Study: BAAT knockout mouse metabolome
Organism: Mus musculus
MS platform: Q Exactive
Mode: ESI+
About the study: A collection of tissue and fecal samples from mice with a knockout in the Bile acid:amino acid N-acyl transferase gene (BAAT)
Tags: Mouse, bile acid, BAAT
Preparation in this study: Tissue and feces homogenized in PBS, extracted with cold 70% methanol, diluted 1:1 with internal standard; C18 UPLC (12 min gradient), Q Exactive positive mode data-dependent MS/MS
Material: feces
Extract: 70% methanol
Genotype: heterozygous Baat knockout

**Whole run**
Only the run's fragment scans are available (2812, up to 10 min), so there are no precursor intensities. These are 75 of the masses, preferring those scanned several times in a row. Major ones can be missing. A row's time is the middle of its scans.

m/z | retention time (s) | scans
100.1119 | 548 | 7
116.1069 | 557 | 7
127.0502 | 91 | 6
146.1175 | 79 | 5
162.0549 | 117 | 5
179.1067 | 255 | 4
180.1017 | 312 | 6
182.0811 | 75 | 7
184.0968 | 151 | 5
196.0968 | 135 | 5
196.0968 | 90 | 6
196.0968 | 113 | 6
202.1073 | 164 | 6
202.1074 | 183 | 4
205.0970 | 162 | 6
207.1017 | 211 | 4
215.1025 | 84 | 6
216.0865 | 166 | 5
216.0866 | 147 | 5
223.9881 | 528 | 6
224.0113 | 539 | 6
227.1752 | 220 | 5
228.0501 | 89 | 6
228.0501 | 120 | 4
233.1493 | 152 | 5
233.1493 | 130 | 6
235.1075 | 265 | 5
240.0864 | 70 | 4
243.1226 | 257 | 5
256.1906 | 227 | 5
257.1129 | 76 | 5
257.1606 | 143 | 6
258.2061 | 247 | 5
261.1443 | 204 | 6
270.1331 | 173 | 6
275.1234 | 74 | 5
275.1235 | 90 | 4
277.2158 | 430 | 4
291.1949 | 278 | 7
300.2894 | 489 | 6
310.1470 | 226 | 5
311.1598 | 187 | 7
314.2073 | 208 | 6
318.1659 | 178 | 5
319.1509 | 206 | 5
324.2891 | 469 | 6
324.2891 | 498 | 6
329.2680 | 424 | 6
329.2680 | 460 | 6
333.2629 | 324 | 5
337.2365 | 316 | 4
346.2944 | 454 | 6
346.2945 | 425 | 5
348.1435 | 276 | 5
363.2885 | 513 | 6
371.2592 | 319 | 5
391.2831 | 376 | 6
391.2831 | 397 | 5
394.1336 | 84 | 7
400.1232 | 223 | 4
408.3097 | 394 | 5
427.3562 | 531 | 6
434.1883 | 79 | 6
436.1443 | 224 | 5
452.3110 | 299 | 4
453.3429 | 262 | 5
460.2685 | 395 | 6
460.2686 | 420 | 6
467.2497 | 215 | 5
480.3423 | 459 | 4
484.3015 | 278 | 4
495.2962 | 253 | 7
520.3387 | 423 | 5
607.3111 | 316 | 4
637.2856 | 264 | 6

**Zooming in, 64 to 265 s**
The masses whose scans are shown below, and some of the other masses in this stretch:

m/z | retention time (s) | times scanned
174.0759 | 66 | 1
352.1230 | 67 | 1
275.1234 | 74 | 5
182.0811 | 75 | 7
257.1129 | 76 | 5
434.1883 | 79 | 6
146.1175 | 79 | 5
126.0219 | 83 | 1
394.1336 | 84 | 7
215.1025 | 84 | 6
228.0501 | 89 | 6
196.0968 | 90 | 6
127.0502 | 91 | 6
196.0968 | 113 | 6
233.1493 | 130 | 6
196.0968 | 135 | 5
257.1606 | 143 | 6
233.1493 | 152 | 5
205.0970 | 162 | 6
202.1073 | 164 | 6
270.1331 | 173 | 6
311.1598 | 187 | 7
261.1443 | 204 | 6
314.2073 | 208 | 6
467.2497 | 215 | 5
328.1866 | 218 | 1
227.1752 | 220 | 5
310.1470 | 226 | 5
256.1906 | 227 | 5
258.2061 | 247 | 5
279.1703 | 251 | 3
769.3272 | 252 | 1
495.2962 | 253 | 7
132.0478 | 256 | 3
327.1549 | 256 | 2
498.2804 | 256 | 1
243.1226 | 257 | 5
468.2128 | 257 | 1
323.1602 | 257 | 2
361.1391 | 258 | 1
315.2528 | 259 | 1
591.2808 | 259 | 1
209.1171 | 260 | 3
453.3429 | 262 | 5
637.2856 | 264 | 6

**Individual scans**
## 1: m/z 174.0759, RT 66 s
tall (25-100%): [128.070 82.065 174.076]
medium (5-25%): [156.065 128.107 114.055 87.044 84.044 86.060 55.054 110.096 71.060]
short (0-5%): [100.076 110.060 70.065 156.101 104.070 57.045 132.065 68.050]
C7H12NO4+; most likely C7H11NO4 as [M+H]+. No structure assigned. (p = 0.80).
Peaks:
174.076 C7H12NO4+ (precursor)
156.065 C7H10NO3+ (H2O lost)
128.070 C6H10NO2+ (CH2O2 lost)
114.055 C5H8NO2+ (C2H4O2 lost)
87.044 C4H7O2+ (C3H5NO2 lost)
86.060 C4H8NO+ (C3H4O3 lost)
84.044 C4H6NO+ (C3H6O3 lost)
82.065 C5H8N+ (C2H4O4 lost)
55.054 C4H7+

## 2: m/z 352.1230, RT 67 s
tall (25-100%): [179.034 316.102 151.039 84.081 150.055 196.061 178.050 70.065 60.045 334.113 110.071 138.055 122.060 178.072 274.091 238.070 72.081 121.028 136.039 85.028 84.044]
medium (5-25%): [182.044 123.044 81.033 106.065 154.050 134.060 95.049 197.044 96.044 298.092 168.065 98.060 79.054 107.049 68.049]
Composition C13H22NO10+; not identified further. (p = 0.97). Likely class: Organooxygen compounds.
Peaks:
334.113 C13H20NO9+ (H2O lost)
316.102 C13H18NO8+ (2 H2O lost)
298.092 C13H16NO7+ (3 H2O lost)
274.091 C11H16NO7+ (C2H6O3 lost)
238.070 C11H12NO5+
182.044 C8H8NO4+
179.034 C9H7O4+
178.050 C9H8NO3+
168.065 C8H10NO3+
154.050 C7H8NO3+
151.039 C8H7O3+
150.055 C8H8NO2+
138.055 C7H8NO2+
136.039 C7H6NO2+
134.060 C8H8NO+
123.044 C7H7O2+
122.060 C7H8NO+
121.028 C7H5O2+
107.049 C7H7O+
106.065 C7H8N+
98.060 C5H8NO+
96.044 C5H6NO+
95.049 C6H7O+
85.028 C4H5O2+
84.081 C5H10N+
84.044 C4H6NO+
81.033 C5H5O+
79.054 C6H7+
72.081 C4H10N+
70.065 C4H8N+
68.049 C4H6N+
60.045 C2H6NO+

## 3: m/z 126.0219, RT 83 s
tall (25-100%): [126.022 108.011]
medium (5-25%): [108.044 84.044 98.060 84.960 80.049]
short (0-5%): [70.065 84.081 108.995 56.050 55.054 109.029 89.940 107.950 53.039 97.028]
Composition C2H8NO3S+; not identified further. (p = 1.00). Likely class: Organic sulfonic acids and derivatives. May be an in-source fragment.
Peaks:
126.022 C2H8NO3S+ (precursor)
108.995 C2H5O3S+ (NH3 lost)
108.011 C2H6NO2S+ (H2O lost)

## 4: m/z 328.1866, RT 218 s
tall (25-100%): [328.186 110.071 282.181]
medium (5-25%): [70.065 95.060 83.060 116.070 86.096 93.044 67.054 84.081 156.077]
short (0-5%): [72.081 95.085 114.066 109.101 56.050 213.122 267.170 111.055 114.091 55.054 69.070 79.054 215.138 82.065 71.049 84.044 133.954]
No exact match. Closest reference: a known compound, CCCCCCCCC(=O)NC(Cc1c[nH]cn1)C(=O)O ([M+H]+ 296.1969), shifted by +31.9898 (+O2). Ion C15H26N3O5+, neutral C15H25N3O5. The scaffold is a hypothesis.
Peaks:
328.186 C15H26N3O5+ (precursor)
282.181 C14H24N3O3+ (CH2O2 lost)
267.170 C14H23N2O3+ (CH3NO2 lost)
156.077 C6H10N3O2+
116.070 C5H10NO2+
111.055 C5H7N2O+
110.071 C5H8N3+
95.060 C5H7N2+
93.044 C5H5N2+
86.096 C5H12N+
84.081 C5H10N+
84.044 C4H6NO+
83.060 C4H7N2+
72.081 C4H10N+
71.049 C4H7O+
70.065 C4H8N+
56.050 C3H6N+
55.054 C4H7+

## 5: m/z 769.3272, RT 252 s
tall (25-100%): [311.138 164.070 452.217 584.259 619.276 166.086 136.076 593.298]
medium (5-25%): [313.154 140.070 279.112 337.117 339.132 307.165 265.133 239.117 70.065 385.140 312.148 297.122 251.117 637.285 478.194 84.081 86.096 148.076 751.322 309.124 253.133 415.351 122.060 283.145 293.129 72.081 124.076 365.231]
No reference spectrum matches. No confident formula. Fragments with one fitting formula: 166.086 C9H12NO2+, 140.070 C7H10NO2+, 136.076 C8H10NO+, 124.076 C7H10NO+, 122.060 C7H8NO+, 86.096 C5H12N+, 84.081 C5H10N+, 72.081 C4H10N+, 70.065 C4H8N+. Often a marker: 136.076 (tyrosine immonium); isomers are possible.

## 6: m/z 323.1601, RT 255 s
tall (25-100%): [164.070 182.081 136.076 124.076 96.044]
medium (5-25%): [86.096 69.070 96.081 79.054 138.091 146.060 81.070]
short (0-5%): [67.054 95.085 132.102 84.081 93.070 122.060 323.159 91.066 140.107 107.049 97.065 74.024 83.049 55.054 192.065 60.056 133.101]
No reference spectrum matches. Candidate ion formulas, none certain: C16H23N2O5+ 0.52. Top candidate: [M+H]+ of C16H22N2O5. Under C16H23N2O5+: fragments: 182.081 C9H12NO3+, 164.070 C9H10NO2+, 146.060 C9H8NO+, 138.091 C8H12NO+, 136.076 C8H10NO+, 132.102 C6H14NO2+, 124.076 C7H10NO+, 122.060 C7H8NO+, 96.081 C6H10N+, 96.044 C5H6NO+, 95.085 C7H11+, 93.070 C7H9+, 86.096 C5H12N+, 84.081 C5H10N+, 81.070 C6H9+, 79.054 C6H7+, 69.070 C5H9+, 67.054 C5H7+.

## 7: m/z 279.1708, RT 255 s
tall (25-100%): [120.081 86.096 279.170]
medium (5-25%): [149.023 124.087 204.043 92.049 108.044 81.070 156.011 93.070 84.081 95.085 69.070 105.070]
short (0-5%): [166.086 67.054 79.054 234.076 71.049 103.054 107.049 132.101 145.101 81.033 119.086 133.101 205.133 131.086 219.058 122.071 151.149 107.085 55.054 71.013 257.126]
C15H23N2O3+; most likely C15H22N2O3 as [M+H]+. No structure assigned. (p = 0.88). Likely class: Carboxylic acids and derivatives.
Peaks:
279.170 C15H23N2O3+ (precursor)
166.086 C9H12NO2+
149.023 C8H5O3+
120.081 C8H10N+
108.044 C6H6NO+
105.070 C8H9+
95.085 C7H11+
93.070 C7H9+
92.049 C6H6N+
86.096 C5H12N+
84.081 C5H10N+
81.070 C6H9+
79.054 C6H7+
69.070 C5H9+
67.054 C5H7+
Chance of each structure for C15H22N2O3 [M+H]+:
H-Leu-Phe-OH, CC(C)CC(N)C(=O)NC(Cc1ccccc1)C(=O)O, p=0.12
H-Phe-Leu-OH, CC(C)CC(NC(=O)C(N)Cc1ccccc1)C(=O)O, p=0.06
H-Ile-Phe, CCC(C)C(N)C(=O)NC(Cc1ccccc1)C(=O)O, p=0.05
Phenylalanylisoleucine, CCC(C)C(NC(=O)C(N)Cc1ccccc1)C(=O)O, p=0.03
not listed, p=0.74

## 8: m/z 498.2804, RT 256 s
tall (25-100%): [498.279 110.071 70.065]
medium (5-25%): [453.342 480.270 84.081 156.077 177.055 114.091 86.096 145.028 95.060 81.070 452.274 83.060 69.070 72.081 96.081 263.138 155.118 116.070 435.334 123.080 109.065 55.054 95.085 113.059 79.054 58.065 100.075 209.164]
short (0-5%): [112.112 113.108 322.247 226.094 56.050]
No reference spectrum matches. Candidate ion formulas, none certain: C24H40N3O8+ 0.86. Top candidate: [M+H]+ of C24H39N3O8. Under C24H40N3O8+: fragments: 480.270 C24H38N3O7+, 452.274 C23H38N3O6+, 263.138 C14H19N2O3+, 209.164 C12H21N2O+, 177.055 C10H9O3+, 156.077 C6H10N3O2+, 155.118 C8H15N2O+, 145.028 C9H5O2+, 123.080 C8H11O+, 116.070 C5H10NO2+, 114.091 C6H12NO+, 113.108 C6H13N2+, 113.059 C6H9O2+, 112.112 C7H14N+, 110.071 C5H8N3+, 109.065 C7H9O+, 100.075 C5H10NO+, 96.081 C6H10N+, 95.085 C7H11+, 95.060 C5H7N2+, 86.096 C5H12N+, 84.081 C5H10N+, 83.060 C4H7N2+, 81.070 C6H9+, 79.054 C6H7+, 72.081 C4H10N+, 70.065 C4H8N+, 69.070 C5H9+, 58.065 C3H8N+, 56.050 C3H6N+, 55.054 C4H7+. Precursor loses H2O to 480.270.

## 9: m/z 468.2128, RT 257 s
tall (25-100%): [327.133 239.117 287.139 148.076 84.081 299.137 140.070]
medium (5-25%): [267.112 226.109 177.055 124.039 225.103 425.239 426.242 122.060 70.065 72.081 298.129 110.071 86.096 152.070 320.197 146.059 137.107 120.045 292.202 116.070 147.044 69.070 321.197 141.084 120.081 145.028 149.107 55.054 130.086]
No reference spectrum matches. Candidate ion formulas, none certain: C25H30N3O6+ 0.17. Fragments with one fitting formula: 152.070 C8H10NO2+, 149.107 C9H13N2+, 146.059 C9H8NO+, 140.070 C7H10NO2+, 137.107 C8H13N2+, 130.086 C6H12NO2+, 124.039 C6H6NO2+, 122.060 C7H8NO+, 120.081 C8H10N+, 116.070 C5H10NO2+, 110.071 C5H8N3+, 86.096 C5H12N+, 84.081 C5H10N+, 72.081 C4H10N+, 70.065 C4H8N+, 69.070 C5H9+, 55.054 C4H7+. Often a marker: 84.081 (lysine or pipecolate immonium), 70.065 (proline immonium); isomers are possible.

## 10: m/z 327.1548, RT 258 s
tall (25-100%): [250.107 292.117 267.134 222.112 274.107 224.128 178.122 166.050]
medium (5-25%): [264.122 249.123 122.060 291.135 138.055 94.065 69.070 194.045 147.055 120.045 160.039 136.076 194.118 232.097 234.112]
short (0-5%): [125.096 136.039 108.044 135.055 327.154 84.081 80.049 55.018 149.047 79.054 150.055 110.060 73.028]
C15H23N2O6+; most likely C15H22N2O6 as [M+H]+. No structure assigned. (p = 0.86).
Peaks:
327.154 C15H23N2O6+ (precursor)
292.117 C15H18NO5+ (H2O + NH3 lost)
274.107 C15H16NO4+ (2 H2O + NH3 lost)
267.134 C13H19N2O4+ (C2H4O2 lost)
264.122 C14H18NO4+ (CH5NO2 lost)
250.107 C13H16NO4+ (C2H7NO2 lost)
249.123 C13H17N2O3+ (C2H6O3 lost)
234.112 C13H16NO3+ (C2H7NO3 lost)
232.097 C13H14NO3+
224.128 C12H18NO3+
222.112 C12H16NO3+
194.118 C11H16NO2+
194.045 C9H8NO4+
178.122 C11H16NO+
166.050 C8H8NO3+
160.039 C9H6NO2+
147.055 C8H7N2O+
138.055 C7H8NO2+
136.076 C8H10NO+
136.039 C7H6NO2+
135.055 C7H7N2O+
125.096 C8H13O+
122.060 C7H8NO+
120.045 C7H6NO+
108.044 C6H6NO+
94.065 C6H8N+
84.081 C5H10N+
80.049 C5H6N+
79.054 C6H7+
69.070 C5H9+
55.018 C3H3O+

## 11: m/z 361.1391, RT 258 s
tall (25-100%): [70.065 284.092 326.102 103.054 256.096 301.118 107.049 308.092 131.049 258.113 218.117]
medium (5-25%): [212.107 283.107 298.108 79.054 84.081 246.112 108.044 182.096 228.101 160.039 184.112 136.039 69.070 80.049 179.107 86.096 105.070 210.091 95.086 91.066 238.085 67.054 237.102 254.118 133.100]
Ion formula probably C18H21N2O6+. This scan alone may not settle the call. (p = 0.61).
Peaks:
326.102 C18H16NO5+ (H2O + NH3 lost)
308.092 C18H14NO4+ (2 H2O + NH3 lost)
301.118 C16H17N2O4+ (C2H4O2 lost)
298.108 C17H16NO4+ (CH5NO2 lost)
284.092 C16H14NO4+ (C2H7NO2 lost)
283.107 C16H15N2O3+ (C2H6O3 lost)
258.113 C15H16NO3+
256.096 C15H14NO3+
254.118 C16H16NO2+
246.112 C14H16NO3+
238.085 C15H12NO2+
237.102 C15H13N2O+
228.101 C14H14NO2+
218.117 C13H16NO2+
212.107 C14H14NO+
210.091 C14H12NO+
184.112 C13H14N+
182.096 C13H12N+
179.107 C11H15O2+
160.039 C9H6NO2+
136.039 C7H6NO2+
133.100 C10H13+
131.049 C9H7O+
108.044 C6H6NO+
107.049 C7H7O+
105.070 C8H9+
103.054 C8H7+
95.086 C7H11+
86.096 C5H12N+
84.081 C5H10N+
80.049 C5H6N+
79.054 C6H7+
70.065 C4H8N+
69.070 C5H9+
67.054 C5H7+

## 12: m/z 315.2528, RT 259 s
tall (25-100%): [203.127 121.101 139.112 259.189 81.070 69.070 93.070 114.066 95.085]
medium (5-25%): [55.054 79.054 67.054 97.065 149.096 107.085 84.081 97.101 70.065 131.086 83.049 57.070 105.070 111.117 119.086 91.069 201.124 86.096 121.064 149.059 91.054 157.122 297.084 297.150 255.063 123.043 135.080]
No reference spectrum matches. No confident formula. Fragments with one fitting formula: 157.122 C9H17O2+, 139.112 C9H15O+, 114.066 C4H8N3O+, 111.117 C8H15+, 107.085 C8H11+, 105.070 C8H9+, 97.101 C7H13+, 97.065 C6H9O+, 95.085 C7H11+, 93.070 C7H9+, 91.054 C7H7+, 86.096 C5H12N+, 84.081 C5H10N+, 83.049 C5H7O+, 81.070 C6H9+, 79.054 C6H7+, 70.065 C4H8N+, 69.070 C5H9+, 67.054 C5H7+, 57.070 C4H9+, 55.054 C4H7+. Often a marker: 84.081 (lysine or pipecolate immonium), 70.065 (proline immonium); isomers are possible.

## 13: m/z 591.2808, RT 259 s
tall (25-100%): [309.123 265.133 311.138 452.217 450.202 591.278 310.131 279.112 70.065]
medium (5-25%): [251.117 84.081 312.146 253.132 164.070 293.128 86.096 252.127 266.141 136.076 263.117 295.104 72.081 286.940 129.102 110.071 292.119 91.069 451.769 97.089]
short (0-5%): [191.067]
Ion formula probably C32H39N4O7+. Another ion of the same compound would help confirm this. (p = 0.59).
Peaks:
591.278 C32H39N4O7+ (precursor)
452.217 C25H30N3O5+
450.202 C25H28N3O5+
312.146 C18H20N2O3+•
311.138 C18H19N2O3+
310.131 C18H18N2O3+•
309.123 C18H17N2O3+
295.104 C12H15N4O5+
293.128 C18H17N2O2+
279.112 C17H15N2O2+
266.141 C17H18N2O+•
265.133 C17H17N2O+
263.117 C17H15N2O+
253.132 C16H17N2O+
251.117 C16H15N2O+
191.067 C6H11N2O5+
164.070 C9H10NO2+
136.076 C8H10NO+
129.102 C6H13N2O+
110.071 C5H8N3+
86.096 C5H12N+
84.081 C5H10N+
72.081 C4H10N+
70.065 C4H8N+

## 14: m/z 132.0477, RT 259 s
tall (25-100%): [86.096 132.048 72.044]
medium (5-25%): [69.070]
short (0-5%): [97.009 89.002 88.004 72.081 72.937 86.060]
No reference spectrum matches. No confident formula. Fragments with one fitting formula: 72.044 C3H6NO+, 69.070 C5H9+.

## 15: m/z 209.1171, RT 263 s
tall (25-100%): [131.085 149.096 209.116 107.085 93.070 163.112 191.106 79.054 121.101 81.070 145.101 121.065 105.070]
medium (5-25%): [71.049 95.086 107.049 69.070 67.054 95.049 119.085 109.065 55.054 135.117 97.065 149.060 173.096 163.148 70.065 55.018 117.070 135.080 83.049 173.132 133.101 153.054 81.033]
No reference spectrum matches. No confident formula. Precursor loses H2O to 191.106, CH2O2 to 163.112, C2H4O2 to 149.096, CH2O2 + H2O to 145.101. Fragments with one fitting formula: 163.112 C11H15O+, 149.096 C10H13O+, 145.101 C11H13+, 135.117 C10H15+, 135.080 C9H11O+, 133.101 C10H13+, 131.085 C10H11+, 121.101 C9H13+, 121.065 C8H9O+, 119.085 C9H11+, 117.070 C9H9+, 109.065 C7H9O+, 107.085 C8H11+, 107.049 C7H7O+, 105.070 C8H9+, 97.065 C6H9O+, 95.086 C7H11+, 95.049 C6H7O+, 93.070 C7H9+, 83.049 C5H7O+, 81.070 C6H9+, 81.033 C5H5O+, 79.054 C6H7+, 71.049 C4H7O+, 70.065 C4H8N+, 69.070 C5H9+, 67.054 C5H7+, 55.054 C4H7+, 55.018 C3H3O+.

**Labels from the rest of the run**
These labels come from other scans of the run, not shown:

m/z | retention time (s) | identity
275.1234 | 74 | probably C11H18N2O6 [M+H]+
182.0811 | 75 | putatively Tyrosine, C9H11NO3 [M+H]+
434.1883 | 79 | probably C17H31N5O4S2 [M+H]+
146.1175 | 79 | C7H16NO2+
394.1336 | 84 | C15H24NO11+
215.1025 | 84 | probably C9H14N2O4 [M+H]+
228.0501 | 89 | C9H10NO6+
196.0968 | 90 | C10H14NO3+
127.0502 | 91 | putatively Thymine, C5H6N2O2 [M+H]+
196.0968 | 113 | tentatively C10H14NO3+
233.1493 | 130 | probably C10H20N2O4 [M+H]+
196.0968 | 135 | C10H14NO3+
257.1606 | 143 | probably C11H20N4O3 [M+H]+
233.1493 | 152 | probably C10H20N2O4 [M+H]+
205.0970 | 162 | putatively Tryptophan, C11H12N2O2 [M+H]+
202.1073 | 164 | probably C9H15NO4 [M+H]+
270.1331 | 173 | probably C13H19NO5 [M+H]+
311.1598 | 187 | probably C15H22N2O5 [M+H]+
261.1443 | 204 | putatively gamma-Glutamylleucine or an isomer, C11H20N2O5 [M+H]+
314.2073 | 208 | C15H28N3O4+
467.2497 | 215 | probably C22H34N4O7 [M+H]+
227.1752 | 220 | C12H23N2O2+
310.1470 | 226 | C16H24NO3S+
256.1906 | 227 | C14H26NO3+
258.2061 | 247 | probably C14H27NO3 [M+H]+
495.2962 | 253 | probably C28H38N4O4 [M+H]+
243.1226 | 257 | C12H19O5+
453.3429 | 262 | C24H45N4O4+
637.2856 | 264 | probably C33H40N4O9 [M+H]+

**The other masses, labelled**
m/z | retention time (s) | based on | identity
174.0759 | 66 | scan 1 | probably C7H11NO4 [M+H]+
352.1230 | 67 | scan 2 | C13H22NO10+
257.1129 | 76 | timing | probably [M+H-H2O]+ of the molecule that gives 275.1234 (C11H18N2O6)
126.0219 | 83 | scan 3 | C2H8NO3S+
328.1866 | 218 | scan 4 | probably C15H25N3O5 [M+H]+
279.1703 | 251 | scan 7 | probably C15H22N2O3 [M+H]+
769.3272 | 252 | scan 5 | no label
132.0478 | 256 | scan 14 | no label
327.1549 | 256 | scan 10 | probably C15H22N2O6 [M+H]+
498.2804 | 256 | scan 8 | no label
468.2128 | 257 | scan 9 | no label
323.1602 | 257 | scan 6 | no label
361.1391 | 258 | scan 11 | tentatively C18H21N2O6+
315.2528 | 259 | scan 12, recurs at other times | no label (perhaps background, or a peak's tail)
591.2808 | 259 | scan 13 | tentatively C32H39N4O7+
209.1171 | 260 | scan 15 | no label

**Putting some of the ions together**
- At 74 s, 2 masses probably come from one molecule, C11H18N2O6: 275.1234 [M+H]+ and 257.1129 [M+H-H2O]+.